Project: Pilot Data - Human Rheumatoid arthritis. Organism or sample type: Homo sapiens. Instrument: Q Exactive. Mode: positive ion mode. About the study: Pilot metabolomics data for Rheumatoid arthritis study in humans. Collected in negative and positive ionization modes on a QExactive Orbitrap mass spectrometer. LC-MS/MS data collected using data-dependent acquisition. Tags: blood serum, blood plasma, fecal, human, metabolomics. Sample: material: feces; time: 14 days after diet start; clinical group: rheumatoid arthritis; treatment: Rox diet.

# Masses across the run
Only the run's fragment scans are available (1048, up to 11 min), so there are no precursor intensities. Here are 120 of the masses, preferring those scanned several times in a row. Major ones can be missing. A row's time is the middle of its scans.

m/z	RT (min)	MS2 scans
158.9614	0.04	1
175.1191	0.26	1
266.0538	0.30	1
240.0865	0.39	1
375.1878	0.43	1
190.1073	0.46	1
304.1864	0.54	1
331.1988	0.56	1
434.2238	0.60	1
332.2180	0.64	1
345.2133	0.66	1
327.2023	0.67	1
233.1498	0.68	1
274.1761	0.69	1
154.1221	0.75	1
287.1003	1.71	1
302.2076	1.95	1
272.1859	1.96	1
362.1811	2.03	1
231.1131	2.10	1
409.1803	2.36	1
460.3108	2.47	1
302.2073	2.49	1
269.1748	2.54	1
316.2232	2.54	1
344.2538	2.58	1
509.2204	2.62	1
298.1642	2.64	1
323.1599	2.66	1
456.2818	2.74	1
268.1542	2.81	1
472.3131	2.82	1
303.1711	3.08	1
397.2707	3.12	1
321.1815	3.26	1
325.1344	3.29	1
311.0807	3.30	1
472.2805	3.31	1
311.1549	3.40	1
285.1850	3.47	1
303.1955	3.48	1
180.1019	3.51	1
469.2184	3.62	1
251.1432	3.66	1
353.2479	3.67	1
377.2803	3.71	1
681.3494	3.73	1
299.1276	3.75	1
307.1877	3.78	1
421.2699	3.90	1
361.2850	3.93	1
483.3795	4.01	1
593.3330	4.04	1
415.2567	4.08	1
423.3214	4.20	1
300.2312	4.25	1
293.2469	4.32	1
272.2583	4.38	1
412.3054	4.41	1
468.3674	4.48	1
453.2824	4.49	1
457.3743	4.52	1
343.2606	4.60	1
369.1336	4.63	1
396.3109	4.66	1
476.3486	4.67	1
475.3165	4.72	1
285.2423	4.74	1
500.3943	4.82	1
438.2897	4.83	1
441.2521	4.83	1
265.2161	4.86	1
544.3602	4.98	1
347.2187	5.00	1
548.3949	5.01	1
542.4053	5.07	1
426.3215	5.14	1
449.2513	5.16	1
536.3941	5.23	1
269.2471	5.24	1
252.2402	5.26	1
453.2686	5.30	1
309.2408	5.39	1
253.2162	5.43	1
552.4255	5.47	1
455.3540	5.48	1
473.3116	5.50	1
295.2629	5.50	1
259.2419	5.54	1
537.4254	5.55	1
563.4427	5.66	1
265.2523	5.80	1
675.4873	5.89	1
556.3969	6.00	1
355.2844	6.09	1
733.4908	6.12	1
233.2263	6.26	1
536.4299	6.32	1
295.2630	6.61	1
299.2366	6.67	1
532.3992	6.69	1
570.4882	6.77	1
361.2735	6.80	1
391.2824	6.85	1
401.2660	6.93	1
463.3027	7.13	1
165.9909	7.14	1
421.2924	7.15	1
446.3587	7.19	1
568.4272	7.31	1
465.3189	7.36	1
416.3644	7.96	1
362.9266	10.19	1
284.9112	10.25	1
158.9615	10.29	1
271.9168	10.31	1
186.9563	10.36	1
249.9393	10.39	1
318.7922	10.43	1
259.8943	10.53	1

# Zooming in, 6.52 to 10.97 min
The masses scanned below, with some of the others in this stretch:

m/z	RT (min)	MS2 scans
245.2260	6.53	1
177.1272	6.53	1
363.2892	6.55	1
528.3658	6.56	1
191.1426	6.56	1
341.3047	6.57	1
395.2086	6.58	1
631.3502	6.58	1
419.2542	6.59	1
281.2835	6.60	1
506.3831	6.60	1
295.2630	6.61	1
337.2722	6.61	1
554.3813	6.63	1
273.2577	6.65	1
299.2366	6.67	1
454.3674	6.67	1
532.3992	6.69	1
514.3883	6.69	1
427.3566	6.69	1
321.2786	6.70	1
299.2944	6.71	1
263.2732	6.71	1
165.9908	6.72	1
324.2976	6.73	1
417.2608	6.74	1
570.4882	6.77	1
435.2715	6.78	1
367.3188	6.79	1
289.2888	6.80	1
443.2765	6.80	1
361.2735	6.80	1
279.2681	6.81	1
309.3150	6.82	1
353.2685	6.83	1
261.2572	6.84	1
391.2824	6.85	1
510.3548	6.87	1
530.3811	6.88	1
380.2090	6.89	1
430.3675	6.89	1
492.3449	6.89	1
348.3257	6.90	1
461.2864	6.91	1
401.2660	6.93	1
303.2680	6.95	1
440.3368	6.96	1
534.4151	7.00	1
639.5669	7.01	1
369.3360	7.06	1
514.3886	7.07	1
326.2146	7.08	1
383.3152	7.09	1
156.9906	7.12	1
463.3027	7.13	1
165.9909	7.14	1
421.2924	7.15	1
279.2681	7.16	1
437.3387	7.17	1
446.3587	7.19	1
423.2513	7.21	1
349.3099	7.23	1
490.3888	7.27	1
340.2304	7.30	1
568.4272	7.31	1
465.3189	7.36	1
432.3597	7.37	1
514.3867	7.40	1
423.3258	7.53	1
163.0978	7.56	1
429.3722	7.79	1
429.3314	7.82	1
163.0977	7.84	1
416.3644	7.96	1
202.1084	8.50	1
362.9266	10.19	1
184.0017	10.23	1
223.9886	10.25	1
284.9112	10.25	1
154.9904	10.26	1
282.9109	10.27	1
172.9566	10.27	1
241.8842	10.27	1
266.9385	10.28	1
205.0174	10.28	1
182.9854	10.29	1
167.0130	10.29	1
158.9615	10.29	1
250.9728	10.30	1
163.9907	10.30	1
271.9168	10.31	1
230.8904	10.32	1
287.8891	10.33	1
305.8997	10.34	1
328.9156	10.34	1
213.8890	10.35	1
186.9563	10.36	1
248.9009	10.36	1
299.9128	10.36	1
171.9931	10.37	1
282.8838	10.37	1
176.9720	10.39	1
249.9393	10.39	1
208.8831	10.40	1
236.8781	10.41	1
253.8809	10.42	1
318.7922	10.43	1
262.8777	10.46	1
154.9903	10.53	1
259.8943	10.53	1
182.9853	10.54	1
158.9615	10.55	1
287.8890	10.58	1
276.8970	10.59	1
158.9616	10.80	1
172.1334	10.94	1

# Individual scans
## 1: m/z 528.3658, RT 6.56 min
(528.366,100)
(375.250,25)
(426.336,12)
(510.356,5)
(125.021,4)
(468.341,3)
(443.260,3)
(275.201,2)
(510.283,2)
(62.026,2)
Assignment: Ion formula probably C30H51NNaO5+. This ion alone may not settle the call.
Annotated peaks: 125.021 C4H6NaO3+; 275.201 C18H27O2+; 375.250 C21H36NaO4+; 510.356 C30H49NNaO4+ (loss of H2O); 528.366 C30H51NNaO5+ (precursor)

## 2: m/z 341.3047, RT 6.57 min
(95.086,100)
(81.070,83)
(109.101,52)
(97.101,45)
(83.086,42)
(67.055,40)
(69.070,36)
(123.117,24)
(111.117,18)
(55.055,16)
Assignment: The ion is C21H41O3+.
Annotated peaks: 55.055 C4H7+; 67.055 C5H7+; 69.070 C5H9+; 81.070 C6H9+; 83.086 C6H11+; 95.086 C7H11+; 97.101 C7H13+; 109.101 C8H13+; 111.117 C8H15+; 123.117 C9H15+

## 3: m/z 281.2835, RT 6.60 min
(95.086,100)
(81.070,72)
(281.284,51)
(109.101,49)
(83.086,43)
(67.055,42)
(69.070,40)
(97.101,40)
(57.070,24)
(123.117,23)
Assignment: The ion is C19H37O+.
Annotated peaks: 57.070 C4H9+; 67.055 C5H7+; 69.070 C5H9+; 81.070 C6H9+; 83.086 C6H11+; 95.086 C7H11+; 97.101 C7H13+; 109.101 C8H13+; 123.117 C9H15+; 281.284 C19H37O+ (precursor)

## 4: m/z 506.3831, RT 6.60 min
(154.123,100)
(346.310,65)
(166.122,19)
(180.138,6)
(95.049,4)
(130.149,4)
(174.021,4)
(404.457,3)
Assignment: Ion formula probably C30H52NO5+.
Annotated peaks: 154.123 C9H16NO+; 166.122 C10H16NO+; 180.138 C11H18NO+; 346.310 C23H40NO+

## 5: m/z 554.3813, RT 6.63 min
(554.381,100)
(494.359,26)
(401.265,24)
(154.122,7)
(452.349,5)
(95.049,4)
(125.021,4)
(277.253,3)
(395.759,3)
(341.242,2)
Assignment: Ion formula probably C32H53NNaO5+.
Annotated peaks: 95.049 C6H7O+; 125.021 C4H6NaO3+; 154.122 C9H16NO+; 277.253 C19H33O+; 401.265 C23H38NaO4+; 452.349 C28H47NNaO2+; 494.359 C30H49NNaO3+ (loss of C2H4O2); 554.381 C32H53NNaO5+ (precursor)

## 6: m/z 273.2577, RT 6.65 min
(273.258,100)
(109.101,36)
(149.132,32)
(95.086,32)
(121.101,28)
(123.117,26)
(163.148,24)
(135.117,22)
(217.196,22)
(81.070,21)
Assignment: The ion is C20H33+.
Annotated peaks: 81.070 C6H9+; 95.086 C7H11+; 109.101 C8H13+; 121.101 C9H13+; 123.117 C9H15+; 135.117 C10H15+; 149.132 C11H17+; 163.148 C12H19+; 217.196 C16H25+ (loss of C4H8); 273.258 C20H33+ (precursor)

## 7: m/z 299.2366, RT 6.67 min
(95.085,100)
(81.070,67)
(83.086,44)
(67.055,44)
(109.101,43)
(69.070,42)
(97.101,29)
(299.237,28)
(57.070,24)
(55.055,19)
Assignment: Ion formula probably C21H31O+.
Annotated peaks: 55.055 C4H7+; 57.070 C4H9+; 67.055 C5H7+; 69.070 C5H9+; 81.070 C6H9+; 83.086 C6H11+; 95.085 C7H11+; 97.101 C7H13+; 109.101 C8H13+; 299.237 C21H31O+ (precursor)

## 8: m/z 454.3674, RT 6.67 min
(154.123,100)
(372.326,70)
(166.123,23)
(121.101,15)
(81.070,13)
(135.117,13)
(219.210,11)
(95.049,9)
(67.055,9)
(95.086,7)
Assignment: The ion is C30H48NO2+.
Annotated peaks: 67.055 C5H7+; 81.070 C6H9+; 95.049 C6H7O+; 95.086 C7H11+; 121.101 C9H13+; 135.117 C10H15+; 154.123 C9H16NO+; 166.123 C10H16NO+; 219.210 C16H27+; 372.326 C25H42NO+ (loss of C5H6O)

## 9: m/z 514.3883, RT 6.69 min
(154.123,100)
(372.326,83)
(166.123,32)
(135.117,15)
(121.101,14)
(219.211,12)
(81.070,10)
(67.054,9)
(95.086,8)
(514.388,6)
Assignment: The ion is C32H52NO4+. This ion alone may not settle the call.
Annotated peaks: 67.054 C5H7+; 81.070 C6H9+; 95.086 C7H11+; 121.101 C9H13+; 135.117 C10H15+; 154.123 C9H16NO+; 166.123 C10H16NO+; 219.211 C16H27+; 372.326 C25H42NO+; 514.388 C32H52NO4+ (precursor)

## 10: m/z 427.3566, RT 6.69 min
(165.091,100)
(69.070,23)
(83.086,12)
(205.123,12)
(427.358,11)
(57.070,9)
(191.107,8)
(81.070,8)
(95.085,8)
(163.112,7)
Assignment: The ion is C29H47O2+. Class: Prenol lipids.
Annotated peaks: 57.070 C4H9+; 69.070 C5H9+; 81.070 C6H9+; 83.086 C6H11+; 95.085 C7H11+; 163.112 C11H15O+; 165.091 C10H13O2+; 191.107 C12H15O2+; 205.123 C13H17O2+; 427.358 C29H47O2+ (precursor)

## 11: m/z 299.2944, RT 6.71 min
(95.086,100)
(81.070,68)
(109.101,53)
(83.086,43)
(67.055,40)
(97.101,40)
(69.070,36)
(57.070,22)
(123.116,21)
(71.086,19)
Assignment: Likely formula C19H38O2 ([M+H]+, ion C19H39O2+).
Possible structures for C19H38O2 [M+H]+ (probability): nonadec-10-ene-1,2-diol, CCCCCCCCC=CCCCCCCCC(O)CO 0.07; 10-hydroxynonadecan-2-one, CCCCCCCCCC(O)CCCCCCCC(C)=O 0.05; none of these 0.88
Annotated peaks: 57.070 C4H9+; 67.055 C5H7+; 69.070 C5H9+; 71.086 C5H11+; 81.070 C6H9+; 83.086 C6H11+; 95.086 C7H11+; 97.101 C7H13+; 109.101 C8H13+; 123.116 C9H15+

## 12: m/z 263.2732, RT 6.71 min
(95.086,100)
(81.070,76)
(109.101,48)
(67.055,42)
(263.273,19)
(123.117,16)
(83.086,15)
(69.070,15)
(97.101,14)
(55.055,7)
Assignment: Comes out with scan 11, and together they fit one molecule, C19H38O2, as [M+H]+ there and [M+H-2H2O]+ here. So this ion is probably C19H35+.
Annotated peaks: 55.055 C4H7+; 67.055 C5H7+; 69.070 C5H9+; 81.070 C6H9+; 83.086 C6H11+; 95.086 C7H11+; 97.101 C7H13+; 109.101 C8H13+; 123.117 C9H15+; 263.273 C19H35+ (precursor)

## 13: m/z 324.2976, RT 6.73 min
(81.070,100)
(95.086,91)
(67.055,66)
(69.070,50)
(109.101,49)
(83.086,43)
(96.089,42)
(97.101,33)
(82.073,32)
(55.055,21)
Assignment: Ion formula probably C21H39O2+. The selected precursor is its M+1 isotope peak.

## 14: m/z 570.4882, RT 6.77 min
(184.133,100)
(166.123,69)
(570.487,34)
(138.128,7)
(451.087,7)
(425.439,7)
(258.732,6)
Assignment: Tentative formulas, best first: C37H64NO3+, score 0.78. The first would be C37H63NO3 as [M+H]+. If C37H64NO3+: fragments: 184.133 C10H18NO2+, 166.123 C10H16NO+, 138.128 C9H16N+.

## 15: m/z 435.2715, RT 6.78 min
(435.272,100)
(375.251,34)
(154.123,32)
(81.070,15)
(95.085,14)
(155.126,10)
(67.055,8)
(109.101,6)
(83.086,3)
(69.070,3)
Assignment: Likely formula C23H40O6 ([M+Na]+, ion C23H40NaO6+). A better scan would help confirm this.
Possible structures for C23H40O6 [M+Na]+ (probability): 2,4-diacetyloxyheptadec-16-enyl acetate, C=CCCCCCCCCCCCC(CC(COC(C)=O)OC(C)=O)OC(C)=O 0.22; none of these 0.78
Annotated peaks: 67.055 C5H7+; 69.070 C5H9+; 81.070 C6H9+; 83.086 C6H11+; 95.085 C7H11+; 109.101 C8H13+; 375.251 C21H36NaO4+ (loss of C2H4O2); 435.272 C23H40NaO6+ (precursor)

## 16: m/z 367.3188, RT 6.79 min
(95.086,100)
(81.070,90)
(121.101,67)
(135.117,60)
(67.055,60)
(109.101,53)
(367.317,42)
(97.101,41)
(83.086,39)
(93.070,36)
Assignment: The ion is C23H43O3+.
Annotated peaks: 67.055 C5H7+; 81.070 C6H9+; 83.086 C6H11+; 93.070 C7H9+; 95.086 C7H11+; 97.101 C7H13+; 109.101 C8H13+; 121.101 C9H13+; 135.117 C10H15+; 367.317 C23H43O3+ (precursor)

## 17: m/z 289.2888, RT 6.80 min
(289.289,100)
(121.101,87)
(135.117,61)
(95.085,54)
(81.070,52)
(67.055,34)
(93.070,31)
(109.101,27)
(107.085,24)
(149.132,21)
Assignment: The ion is C21H37+.
Annotated peaks: 67.055 C5H7+; 81.070 C6H9+; 93.070 C7H9+; 95.085 C7H11+; 107.085 C8H11+; 109.101 C8H13+; 121.101 C9H13+; 135.117 C10H15+; 149.132 C11H17+; 289.289 C21H37+ (precursor)

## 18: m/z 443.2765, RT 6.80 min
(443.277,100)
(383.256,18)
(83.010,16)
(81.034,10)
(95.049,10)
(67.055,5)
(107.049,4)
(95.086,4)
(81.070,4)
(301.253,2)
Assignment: Likely formula C25H40O5 ([M+Na]+, ion C25H40NaO5+).
Annotated peaks: 67.055 C5H7+; 81.034 C5H5O+; 81.070 C6H9+; 83.010 C2H4NaO2+; 95.049 C6H7O+; 95.086 C7H11+; 107.049 C7H7O+; 301.253 C21H33O+; 383.256 C23H36NaO3+ (loss of C2H4O2); 443.277 C25H40NaO5+ (precursor)

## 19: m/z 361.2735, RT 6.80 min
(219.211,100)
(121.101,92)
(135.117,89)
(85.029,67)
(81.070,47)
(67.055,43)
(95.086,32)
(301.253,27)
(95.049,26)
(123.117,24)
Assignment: The ion is C23H37O3+.
Annotated peaks: 67.055 C5H7+; 81.070 C6H9+; 85.029 C4H5O2+; 95.049 C6H7O+; 95.086 C7H11+; 121.101 C9H13+; 123.117 C9H15+; 135.117 C10H15+; 219.211 C16H27+; 301.253 C21H33O+ (loss of C2H4O2)

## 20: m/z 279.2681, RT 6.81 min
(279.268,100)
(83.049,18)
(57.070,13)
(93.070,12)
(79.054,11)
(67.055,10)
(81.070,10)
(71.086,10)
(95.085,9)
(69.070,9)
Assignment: The ion is C19H35O+.
Annotated peaks: 57.070 C4H9+; 67.055 C5H7+; 69.070 C5H9+; 71.086 C5H11+; 79.054 C6H7+; 81.070 C6H9+; 83.049 C5H7O+; 93.070 C7H9+; 95.085 C7H11+; 279.268 C19H35O+ (precursor)

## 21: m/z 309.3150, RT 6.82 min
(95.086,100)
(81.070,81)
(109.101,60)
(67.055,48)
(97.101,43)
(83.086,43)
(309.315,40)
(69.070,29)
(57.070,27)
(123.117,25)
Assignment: The ion is C21H41O+.
Annotated peaks: 57.070 C4H9+; 67.055 C5H7+; 69.070 C5H9+; 81.070 C6H9+; 83.086 C6H11+; 95.086 C7H11+; 97.101 C7H13+; 109.101 C8H13+; 123.117 C9H15+; 309.315 C21H41O+ (precursor)

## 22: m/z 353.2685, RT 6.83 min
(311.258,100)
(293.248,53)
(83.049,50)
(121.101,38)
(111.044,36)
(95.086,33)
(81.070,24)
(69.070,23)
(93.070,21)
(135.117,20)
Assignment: Likely formula C21H36O4 ([M+H]+, ion C21H37O4+).
Annotated peaks: 69.070 C5H9+; 81.070 C6H9+; 83.049 C5H7O+; 93.070 C7H9+; 95.086 C7H11+; 111.044 C6H7O2+; 121.101 C9H13+; 135.117 C10H15+; 293.248 C19H33O2+ (loss of C2H4O2); 311.258 C19H35O3+ (loss of C2H2O)

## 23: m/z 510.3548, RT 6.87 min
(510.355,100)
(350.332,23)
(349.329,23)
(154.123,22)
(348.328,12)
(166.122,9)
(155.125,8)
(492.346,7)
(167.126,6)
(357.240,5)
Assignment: Mass differences fit H2O to 492.346. Small ions: 166.122 C10H16NO+, 154.123 C9H16NO+.

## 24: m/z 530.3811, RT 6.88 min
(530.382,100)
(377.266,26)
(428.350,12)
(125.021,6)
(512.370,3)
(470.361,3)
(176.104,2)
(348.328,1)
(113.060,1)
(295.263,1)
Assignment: Ion formula probably C30H53NNaO5+. This ion alone may not settle the call.
Annotated peaks: 113.060 C6H9O2+; 125.021 C4H6NaO3+; 176.104 C9H15NNaO+; 295.263 C19H35O2+; 377.266 C21H38NaO4+; 428.350 C26H47NNaO2+; 470.361 C28H49NNaO3+ (loss of C2H4O2); 512.370 C30H51NNaO4+ (loss of H2O); 530.382 C30H53NNaO5+ (precursor)

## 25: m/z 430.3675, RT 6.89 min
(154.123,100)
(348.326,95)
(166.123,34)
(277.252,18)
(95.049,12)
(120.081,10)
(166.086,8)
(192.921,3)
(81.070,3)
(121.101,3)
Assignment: The ion is C28H48NO2+.
Annotated peaks: 95.049 C6H7O+; 120.081 C8H10N+; 154.123 C9H16NO+; 166.086 C9H12NO2+; 166.123 C10H16NO+; 277.252 C19H33O+; 348.326 C23H42NO+ (loss of C5H6O)

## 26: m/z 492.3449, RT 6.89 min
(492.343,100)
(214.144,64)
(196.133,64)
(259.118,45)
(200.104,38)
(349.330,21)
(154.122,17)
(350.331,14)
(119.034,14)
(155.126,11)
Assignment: Small ions: 154.122 C9H16NO+, 119.034 C4H7O4+.

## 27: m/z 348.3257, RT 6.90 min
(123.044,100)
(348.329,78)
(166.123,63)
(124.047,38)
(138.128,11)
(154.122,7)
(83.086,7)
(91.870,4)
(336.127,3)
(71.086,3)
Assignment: Small ions: 166.123 C10H16NO+, 154.122 C9H16NO+, 138.128 C9H16N+, 123.044 C7H7O2+, 83.086 C6H11+.

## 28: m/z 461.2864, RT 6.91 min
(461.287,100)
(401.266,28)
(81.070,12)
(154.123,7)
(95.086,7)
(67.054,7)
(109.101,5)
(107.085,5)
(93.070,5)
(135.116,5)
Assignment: Ion formula probably C25H42NaO6+.
Annotated peaks: 67.054 C5H7+; 81.070 C6H9+; 93.070 C7H9+; 95.086 C7H11+; 107.085 C8H11+; 109.101 C8H13+; 135.116 C10H15+; 401.266 C23H38NaO4+ (loss of C2H4O2); 461.287 C25H42NaO6+ (precursor)

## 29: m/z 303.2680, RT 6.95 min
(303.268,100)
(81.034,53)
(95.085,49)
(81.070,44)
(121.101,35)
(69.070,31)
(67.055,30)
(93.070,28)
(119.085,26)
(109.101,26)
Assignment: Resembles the [M+H-H2O]+ spectrum of FA 20:3 (m/z 289.2526); the precursor differs by +CH2. That gives C21H35O+. Reads as one more CH2 (methylated form or homolog). The formula is firmer than the structure.
Annotated peaks: 67.055 C5H7+; 69.070 C5H9+; 81.070 C6H9+; 93.070 C7H9+; 95.085 C7H11+; 109.101 C8H13+; 119.085 C9H11+; 121.101 C9H13+; 303.268 C21H35O+ (precursor)

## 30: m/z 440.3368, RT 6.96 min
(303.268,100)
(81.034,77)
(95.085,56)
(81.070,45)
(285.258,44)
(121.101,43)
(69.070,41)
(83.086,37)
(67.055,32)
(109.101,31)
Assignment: Likely formula C25H42O5 ([M+NH4]+, ion C25H46NO5+). Class: Fatty Acyls.
Annotated peaks: 67.055 C5H7+; 69.070 C5H9+; 81.034 C5H5O+; 81.070 C6H9+; 83.086 C6H11+; 95.085 C7H11+; 109.101 C8H13+; 121.101 C9H13+; 303.268 C21H35O+

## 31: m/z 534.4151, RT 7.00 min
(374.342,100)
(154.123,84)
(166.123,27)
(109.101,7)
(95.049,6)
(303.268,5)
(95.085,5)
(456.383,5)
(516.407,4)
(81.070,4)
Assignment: The ion is C32H56NO5+.
Annotated peaks: 81.070 C6H9+; 95.049 C6H7O+; 95.085 C7H11+; 109.101 C8H13+; 154.123 C9H16NO+; 166.123 C10H16NO+; 303.268 C21H35O+; 374.342 C25H44NO+; 456.383 C30H50NO2+ (loss of C2H6O3)

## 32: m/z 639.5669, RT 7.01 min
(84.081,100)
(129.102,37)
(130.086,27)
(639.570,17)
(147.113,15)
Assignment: The ion is C38H75N2O5+.
Annotated peaks: 84.081 C5H10N+; 129.102 C6H13N2O+; 130.086 C6H12NO2+; 147.113 C6H15N2O2+; 639.570 C38H75N2O5+ (precursor)

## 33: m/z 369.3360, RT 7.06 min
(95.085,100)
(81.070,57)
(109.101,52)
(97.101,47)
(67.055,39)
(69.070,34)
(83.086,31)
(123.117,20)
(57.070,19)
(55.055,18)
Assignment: The ion is C23H45O3+.
Annotated peaks: 55.055 C4H7+; 57.070 C4H9+; 67.055 C5H7+; 69.070 C5H9+; 81.070 C6H9+; 83.086 C6H11+; 95.085 C7H11+; 97.101 C7H13+; 109.101 C8H13+; 123.117 C9H15+

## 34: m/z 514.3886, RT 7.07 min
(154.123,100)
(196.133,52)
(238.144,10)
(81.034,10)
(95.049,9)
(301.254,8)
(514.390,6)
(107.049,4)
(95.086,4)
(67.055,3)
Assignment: Ion formula probably C32H52NO4+.
Annotated peaks: 81.034 C5H5O+; 95.049 C6H7O+; 154.123 C9H16NO+; 196.133 C11H18NO2+; 238.144 C13H20NO3+; 301.254 C21H33O+; 514.390 C32H52NO4+ (precursor)

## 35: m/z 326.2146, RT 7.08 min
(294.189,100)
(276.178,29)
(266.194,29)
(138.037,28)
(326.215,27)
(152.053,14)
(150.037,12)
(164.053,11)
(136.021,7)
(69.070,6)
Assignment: Likely formula C18H31NO2S ([M+H]+, ion C18H32NO2S+).
Possible structures for C18H31NO2S [M+H]+ (probability): CCCCCCCCCCCCCc1scnc1C(=O)OC (in silico) 0.14; none of these 0.86
Annotated peaks: 69.070 C5H9+; 136.021 C7H6NS+; 138.037 C7H8NS+; 150.037 C8H8NS+; 152.053 C8H10NS+; 164.053 C9H10NS+; 266.194 C16H28NS+ (loss of C2H4O2); 276.178 C17H26NS+; 294.189 C17H28NOS+ (loss of CH4O); 326.215 C18H32NO2S+ (precursor)

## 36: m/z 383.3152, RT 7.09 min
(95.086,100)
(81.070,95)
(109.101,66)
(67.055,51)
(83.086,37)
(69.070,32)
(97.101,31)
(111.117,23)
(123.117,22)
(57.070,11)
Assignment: The ion is C23H43O4+.
Annotated peaks: 57.070 C4H9+; 67.055 C5H7+; 69.070 C5H9+; 81.070 C6H9+; 83.086 C6H11+; 95.086 C7H11+; 97.101 C7H13+; 109.101 C8H13+; 111.117 C8H15+; 123.117 C9H15+

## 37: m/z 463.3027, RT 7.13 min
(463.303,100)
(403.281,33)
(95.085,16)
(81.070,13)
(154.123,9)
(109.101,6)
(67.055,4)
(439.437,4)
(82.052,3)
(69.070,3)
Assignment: Ion formula probably C25H44NaO6+.
Annotated peaks: 67.055 C5H7+; 69.070 C5H9+; 81.070 C6H9+; 95.085 C7H11+; 109.101 C8H13+; 403.281 C23H40NaO4+ (loss of C2H4O2); 463.303 C25H44NaO6+ (precursor)

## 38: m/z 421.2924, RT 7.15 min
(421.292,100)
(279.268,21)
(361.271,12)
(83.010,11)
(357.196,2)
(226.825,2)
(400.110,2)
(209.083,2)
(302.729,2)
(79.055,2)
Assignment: Ion formula probably C23H42NaO5+.
Possible structures for C23H42O5 [M+Na]+ (probability): 2-methoxyethyl (Z,12R)-12-acetyloxyoctadec-9-enoate, CCCCCCC(CC=CCCCCCCCC(=O)OCCOC)OC(C)=O 0.12; none of these 0.88
Annotated peaks: 79.055 C6H7+; 83.010 C2H4NaO2+; 279.268 C19H35O+; 361.271 C21H38NaO3+ (loss of C2H4O2); 421.292 C23H42NaO5+ (precursor)

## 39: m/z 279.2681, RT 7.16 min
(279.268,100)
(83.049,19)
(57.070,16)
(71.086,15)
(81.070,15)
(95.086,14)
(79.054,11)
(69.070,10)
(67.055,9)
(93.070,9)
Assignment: The ion is C19H35O+.
Possible structures for C19H34O [M+H]+ (probability): nonadec-1-yn-4-one, C#CCC(=O)CCCCCCCCCCCCCCC 0.07; C#CC(O)C=CCCCCCCCCCCCCCC (in silico) 0.05; none of these 0.88
Annotated peaks: 57.070 C4H9+; 67.055 C5H7+; 69.070 C5H9+; 71.086 C5H11+; 79.054 C6H7+; 81.070 C6H9+; 83.049 C5H7O+; 93.070 C7H9+; 95.086 C7H11+; 279.268 C19H35O+ (precursor)

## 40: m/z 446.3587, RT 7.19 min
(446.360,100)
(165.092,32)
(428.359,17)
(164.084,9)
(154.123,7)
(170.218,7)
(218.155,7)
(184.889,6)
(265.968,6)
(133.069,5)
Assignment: Small ions: 165.092 C10H13O2+, 154.123 C9H16NO+.

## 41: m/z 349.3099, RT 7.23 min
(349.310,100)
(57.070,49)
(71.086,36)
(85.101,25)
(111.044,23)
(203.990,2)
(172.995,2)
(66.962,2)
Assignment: The ion is C23H41O2+.
Annotated peaks: 57.070 C4H9+; 71.086 C5H11+; 85.101 C6H13+; 111.044 C6H7O2+; 349.310 C23H41O2+ (precursor)

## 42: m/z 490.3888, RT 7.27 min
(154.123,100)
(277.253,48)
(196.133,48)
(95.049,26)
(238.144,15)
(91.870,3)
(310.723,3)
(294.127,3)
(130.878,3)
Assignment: Ion formula probably C30H52NO4+.
Possible structures (probability): COC1CC2CC(O)CCC2(C)C2CC(OC)C3(C)C(C(C)CCC(=O)N4CCCC4)CCC3C12 as [M+H]+ 0.08; Corosolic acid, CC1CCC2(C(=O)O)CCC3(C)C(=CCC4C5(C)CC(O)C(O)C(C)(C)C5CCC43C)C2C1C as [M+NH4]+ 0.03; none of these 0.89
Annotated peaks: 95.049 C6H7O+; 154.123 C9H16NO+; 196.133 C11H18NO2+; 238.144 C13H20NO3+; 277.253 C19H33O+

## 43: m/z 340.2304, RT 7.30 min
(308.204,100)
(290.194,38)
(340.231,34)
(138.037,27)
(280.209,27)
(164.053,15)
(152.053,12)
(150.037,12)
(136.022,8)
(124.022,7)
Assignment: Likely formula C19H33NO2S ([M+H]+, ion C19H34NO2S+).
Annotated peaks: 124.022 C6H6NS+; 136.022 C7H6NS+; 138.037 C7H8NS+; 150.037 C8H8NS+; 152.053 C8H10NS+; 164.053 C9H10NS+; 280.209 C17H30NS+ (loss of C2H4O2); 290.194 C18H28NS+; 308.204 C18H30NOS+ (loss of CH4O); 340.231 C19H34NO2S+ (precursor)

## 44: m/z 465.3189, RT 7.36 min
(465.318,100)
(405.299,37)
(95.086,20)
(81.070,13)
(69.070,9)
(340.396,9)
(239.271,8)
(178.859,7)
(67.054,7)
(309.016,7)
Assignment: Ion formula probably C25H46NaO6+.
Annotated peaks: 67.054 C5H7+; 69.070 C5H9+; 81.070 C6H9+; 95.086 C7H11+; 405.299 C23H42NaO4+ (loss of C2H4O2); 465.318 C25H46NaO6+ (precursor)

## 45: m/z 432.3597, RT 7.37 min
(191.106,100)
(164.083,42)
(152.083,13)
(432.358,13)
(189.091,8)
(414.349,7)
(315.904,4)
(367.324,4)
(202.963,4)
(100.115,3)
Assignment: Tentative formulas, best first: C26H46N3O2+, score 0.51. The first would be C26H45N3O2 as [M+H]+. If C26H46N3O2+: peaks explained: 414.349 C26H44N3O+, 191.106 C12H15O2+, 189.091 C12H13O2+.

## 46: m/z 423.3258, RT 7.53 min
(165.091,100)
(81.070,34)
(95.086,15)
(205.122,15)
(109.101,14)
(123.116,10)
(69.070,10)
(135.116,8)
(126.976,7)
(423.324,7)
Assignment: The ion is C29H43O2+.
Possible structures (probability): CC(C)=CCCC(C)=CC=CC(C)=CCCC1(C)CCc2c(C)c(O)c(C)c(C)c2O1 as [M+H]+ 0.22; Vatiquinone, CC(C)=CCCC(C)=CCCC(C)=CCCC(C)(O)CCC1=C(C)C(=O)C(C)=C(C)C1=O as [M+H-H2O]+ 0.21; none of these 0.57
Annotated peaks: 69.070 C5H9+; 81.070 C6H9+; 95.086 C7H11+; 109.101 C8H13+; 123.116 C9H15+; 135.116 C10H15+; 165.091 C10H13O2+; 205.122 C13H17O2+; 423.324 C29H43O2+ (precursor)

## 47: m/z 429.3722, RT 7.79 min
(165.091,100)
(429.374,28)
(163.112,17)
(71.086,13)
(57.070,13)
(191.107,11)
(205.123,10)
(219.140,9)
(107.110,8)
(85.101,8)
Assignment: The ion is C29H49O2+. Class: Prenol lipids.
Annotated peaks: 57.070 C4H9+; 71.086 C5H11+; 85.101 C6H13+; 163.112 C11H15O+; 165.091 C10H13O2+; 191.107 C12H15O2+; 205.123 C13H17O2+; 429.374 C29H49O2+ (precursor)

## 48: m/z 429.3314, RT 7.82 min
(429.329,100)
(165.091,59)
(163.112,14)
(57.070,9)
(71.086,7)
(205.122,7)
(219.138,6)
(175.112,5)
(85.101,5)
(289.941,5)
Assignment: Small ions: 163.112 C11H15O+, 85.101 C6H13+, 71.086 C5H11+, 57.070 C4H9+.

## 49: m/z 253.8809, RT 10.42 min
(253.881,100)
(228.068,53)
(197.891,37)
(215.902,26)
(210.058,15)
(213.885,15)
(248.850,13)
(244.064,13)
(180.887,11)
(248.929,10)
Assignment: Reads as inorganic or metal-containing ion.

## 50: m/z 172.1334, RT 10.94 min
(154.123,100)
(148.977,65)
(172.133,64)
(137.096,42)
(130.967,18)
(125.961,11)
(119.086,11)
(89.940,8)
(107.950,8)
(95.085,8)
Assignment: [M+H]+ of C9H17NO2; a weak lead is gabapentin, NCC1(CC(=O)O)CCCCC1 or something close to it.
Possible structures for C9H17NO2 [M+H]+ (probability): gabapentin, NCC1(CC(=O)O)CCCCC1 0.39; none of these 0.61
Annotated peaks: 95.085 C7H11+ (loss of C2H7NO2); 119.086 C9H11+ (loss of 2 H2O + NH3); 137.096 C9H13O+ (loss of H2O + NH3); 154.123 C9H16NO+ (loss of H2O); 172.133 C9H18NO2+ (precursor)

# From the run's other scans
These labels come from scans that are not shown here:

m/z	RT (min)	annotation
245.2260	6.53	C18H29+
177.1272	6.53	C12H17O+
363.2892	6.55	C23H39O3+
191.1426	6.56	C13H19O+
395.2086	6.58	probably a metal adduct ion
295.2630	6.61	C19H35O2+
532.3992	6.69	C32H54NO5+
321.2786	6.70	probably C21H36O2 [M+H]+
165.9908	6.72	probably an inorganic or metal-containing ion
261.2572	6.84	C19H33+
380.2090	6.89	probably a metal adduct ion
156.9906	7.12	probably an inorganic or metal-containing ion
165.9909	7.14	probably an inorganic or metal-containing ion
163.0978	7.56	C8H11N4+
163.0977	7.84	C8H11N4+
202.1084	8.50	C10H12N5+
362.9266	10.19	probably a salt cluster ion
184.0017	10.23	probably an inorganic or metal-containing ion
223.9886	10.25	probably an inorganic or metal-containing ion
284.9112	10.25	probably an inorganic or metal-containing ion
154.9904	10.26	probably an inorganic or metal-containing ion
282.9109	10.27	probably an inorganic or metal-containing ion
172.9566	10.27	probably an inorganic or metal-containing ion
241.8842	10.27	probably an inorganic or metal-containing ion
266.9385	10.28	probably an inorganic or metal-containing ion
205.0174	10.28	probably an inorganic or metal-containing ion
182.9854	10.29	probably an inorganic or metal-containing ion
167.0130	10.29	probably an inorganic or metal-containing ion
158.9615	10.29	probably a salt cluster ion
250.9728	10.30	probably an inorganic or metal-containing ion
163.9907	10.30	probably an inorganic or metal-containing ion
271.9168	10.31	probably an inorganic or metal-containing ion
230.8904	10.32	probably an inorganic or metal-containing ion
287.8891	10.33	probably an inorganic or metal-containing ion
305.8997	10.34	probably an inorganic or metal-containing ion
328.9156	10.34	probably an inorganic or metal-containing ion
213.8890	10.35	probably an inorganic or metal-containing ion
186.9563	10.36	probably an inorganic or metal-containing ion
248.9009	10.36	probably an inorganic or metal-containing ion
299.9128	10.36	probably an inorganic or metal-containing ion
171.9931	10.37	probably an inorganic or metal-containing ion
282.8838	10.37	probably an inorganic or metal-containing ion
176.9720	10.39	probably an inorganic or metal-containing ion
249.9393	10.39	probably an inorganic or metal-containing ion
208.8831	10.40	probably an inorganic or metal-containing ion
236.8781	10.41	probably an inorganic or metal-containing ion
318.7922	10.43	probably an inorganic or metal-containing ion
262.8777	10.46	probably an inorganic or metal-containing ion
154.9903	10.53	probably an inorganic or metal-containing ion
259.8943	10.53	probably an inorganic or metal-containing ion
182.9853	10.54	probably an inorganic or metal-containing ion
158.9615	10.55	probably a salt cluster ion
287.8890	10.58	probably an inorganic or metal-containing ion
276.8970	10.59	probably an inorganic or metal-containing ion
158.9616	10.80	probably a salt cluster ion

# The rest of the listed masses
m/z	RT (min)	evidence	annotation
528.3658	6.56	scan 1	tentatively C30H51NNaO5+
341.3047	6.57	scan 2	C21H41O3+
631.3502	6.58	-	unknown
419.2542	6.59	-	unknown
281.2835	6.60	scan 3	C19H37O+
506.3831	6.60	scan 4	tentatively C30H52NO5+
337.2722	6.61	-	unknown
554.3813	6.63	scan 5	tentatively C32H53NNaO5+
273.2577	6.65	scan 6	C20H33+
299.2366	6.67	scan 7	tentatively C21H31O+
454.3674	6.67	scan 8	C30H48NO2+
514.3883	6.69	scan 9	probably C32H52NO4+
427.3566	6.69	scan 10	C29H47O2+
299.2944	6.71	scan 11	probably C19H38O2 [M+H]+
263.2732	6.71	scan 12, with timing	probably [M+H-2H2O]+ of the molecule that gives 299.2944 (C19H38O2)
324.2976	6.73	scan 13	perhaps an isotope peak of C21H39O2+
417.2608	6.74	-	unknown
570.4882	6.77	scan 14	unknown
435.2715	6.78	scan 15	probably C23H40O6 [M+Na]+
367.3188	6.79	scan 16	C23H43O3+
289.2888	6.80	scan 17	C21H37+
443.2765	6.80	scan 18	probably C25H40O5 [M+Na]+
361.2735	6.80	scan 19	C23H37O3+
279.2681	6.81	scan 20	C19H35O+
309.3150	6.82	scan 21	C21H41O+
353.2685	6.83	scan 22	probably C21H36O4 [M+H]+
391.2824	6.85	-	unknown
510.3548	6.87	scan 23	unknown
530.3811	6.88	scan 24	tentatively C30H53NNaO5+
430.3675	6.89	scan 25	C28H48NO2+
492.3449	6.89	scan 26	unknown
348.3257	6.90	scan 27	unknown
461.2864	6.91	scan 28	tentatively C25H42NaO6+
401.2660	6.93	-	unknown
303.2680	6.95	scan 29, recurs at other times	C21H35O+ (perhaps background, or a peak's tail)
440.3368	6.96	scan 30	probably C25H42O5 [M+NH4]+
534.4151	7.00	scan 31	C32H56NO5+
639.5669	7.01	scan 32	C38H75N2O5+
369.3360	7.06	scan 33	C23H45O3+
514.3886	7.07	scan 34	tentatively C32H52NO4+
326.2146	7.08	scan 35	probably C18H31NO2S [M+H]+
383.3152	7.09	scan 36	C23H43O4+
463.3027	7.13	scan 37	tentatively C25H44NaO6+
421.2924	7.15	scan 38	tentatively C23H42NaO5+
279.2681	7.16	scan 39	C19H35O+
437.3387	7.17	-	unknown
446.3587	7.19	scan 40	unknown
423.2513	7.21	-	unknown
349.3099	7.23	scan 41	C23H41O2+
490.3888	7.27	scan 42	tentatively C30H52NO4+
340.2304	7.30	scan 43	probably C19H33NO2S [M+H]+
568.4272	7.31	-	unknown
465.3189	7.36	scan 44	tentatively C25H46NaO6+
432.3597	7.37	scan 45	unknown
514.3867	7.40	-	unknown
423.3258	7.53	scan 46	C29H43O2+
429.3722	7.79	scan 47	C29H49O2+
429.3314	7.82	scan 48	unknown
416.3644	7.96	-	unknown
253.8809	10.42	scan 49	probably an inorganic or metal-containing ion
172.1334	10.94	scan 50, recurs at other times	tentatively gabapentin or an isomer, C9H17NO2 [M+H]+ (perhaps background, or a peak's tail)

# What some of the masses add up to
- At 6.71 min, 2 masses probably come from one molecule, C19H38O2: 299.2944 [M+H]+ and 263.2732 [M+H-2H2O]+.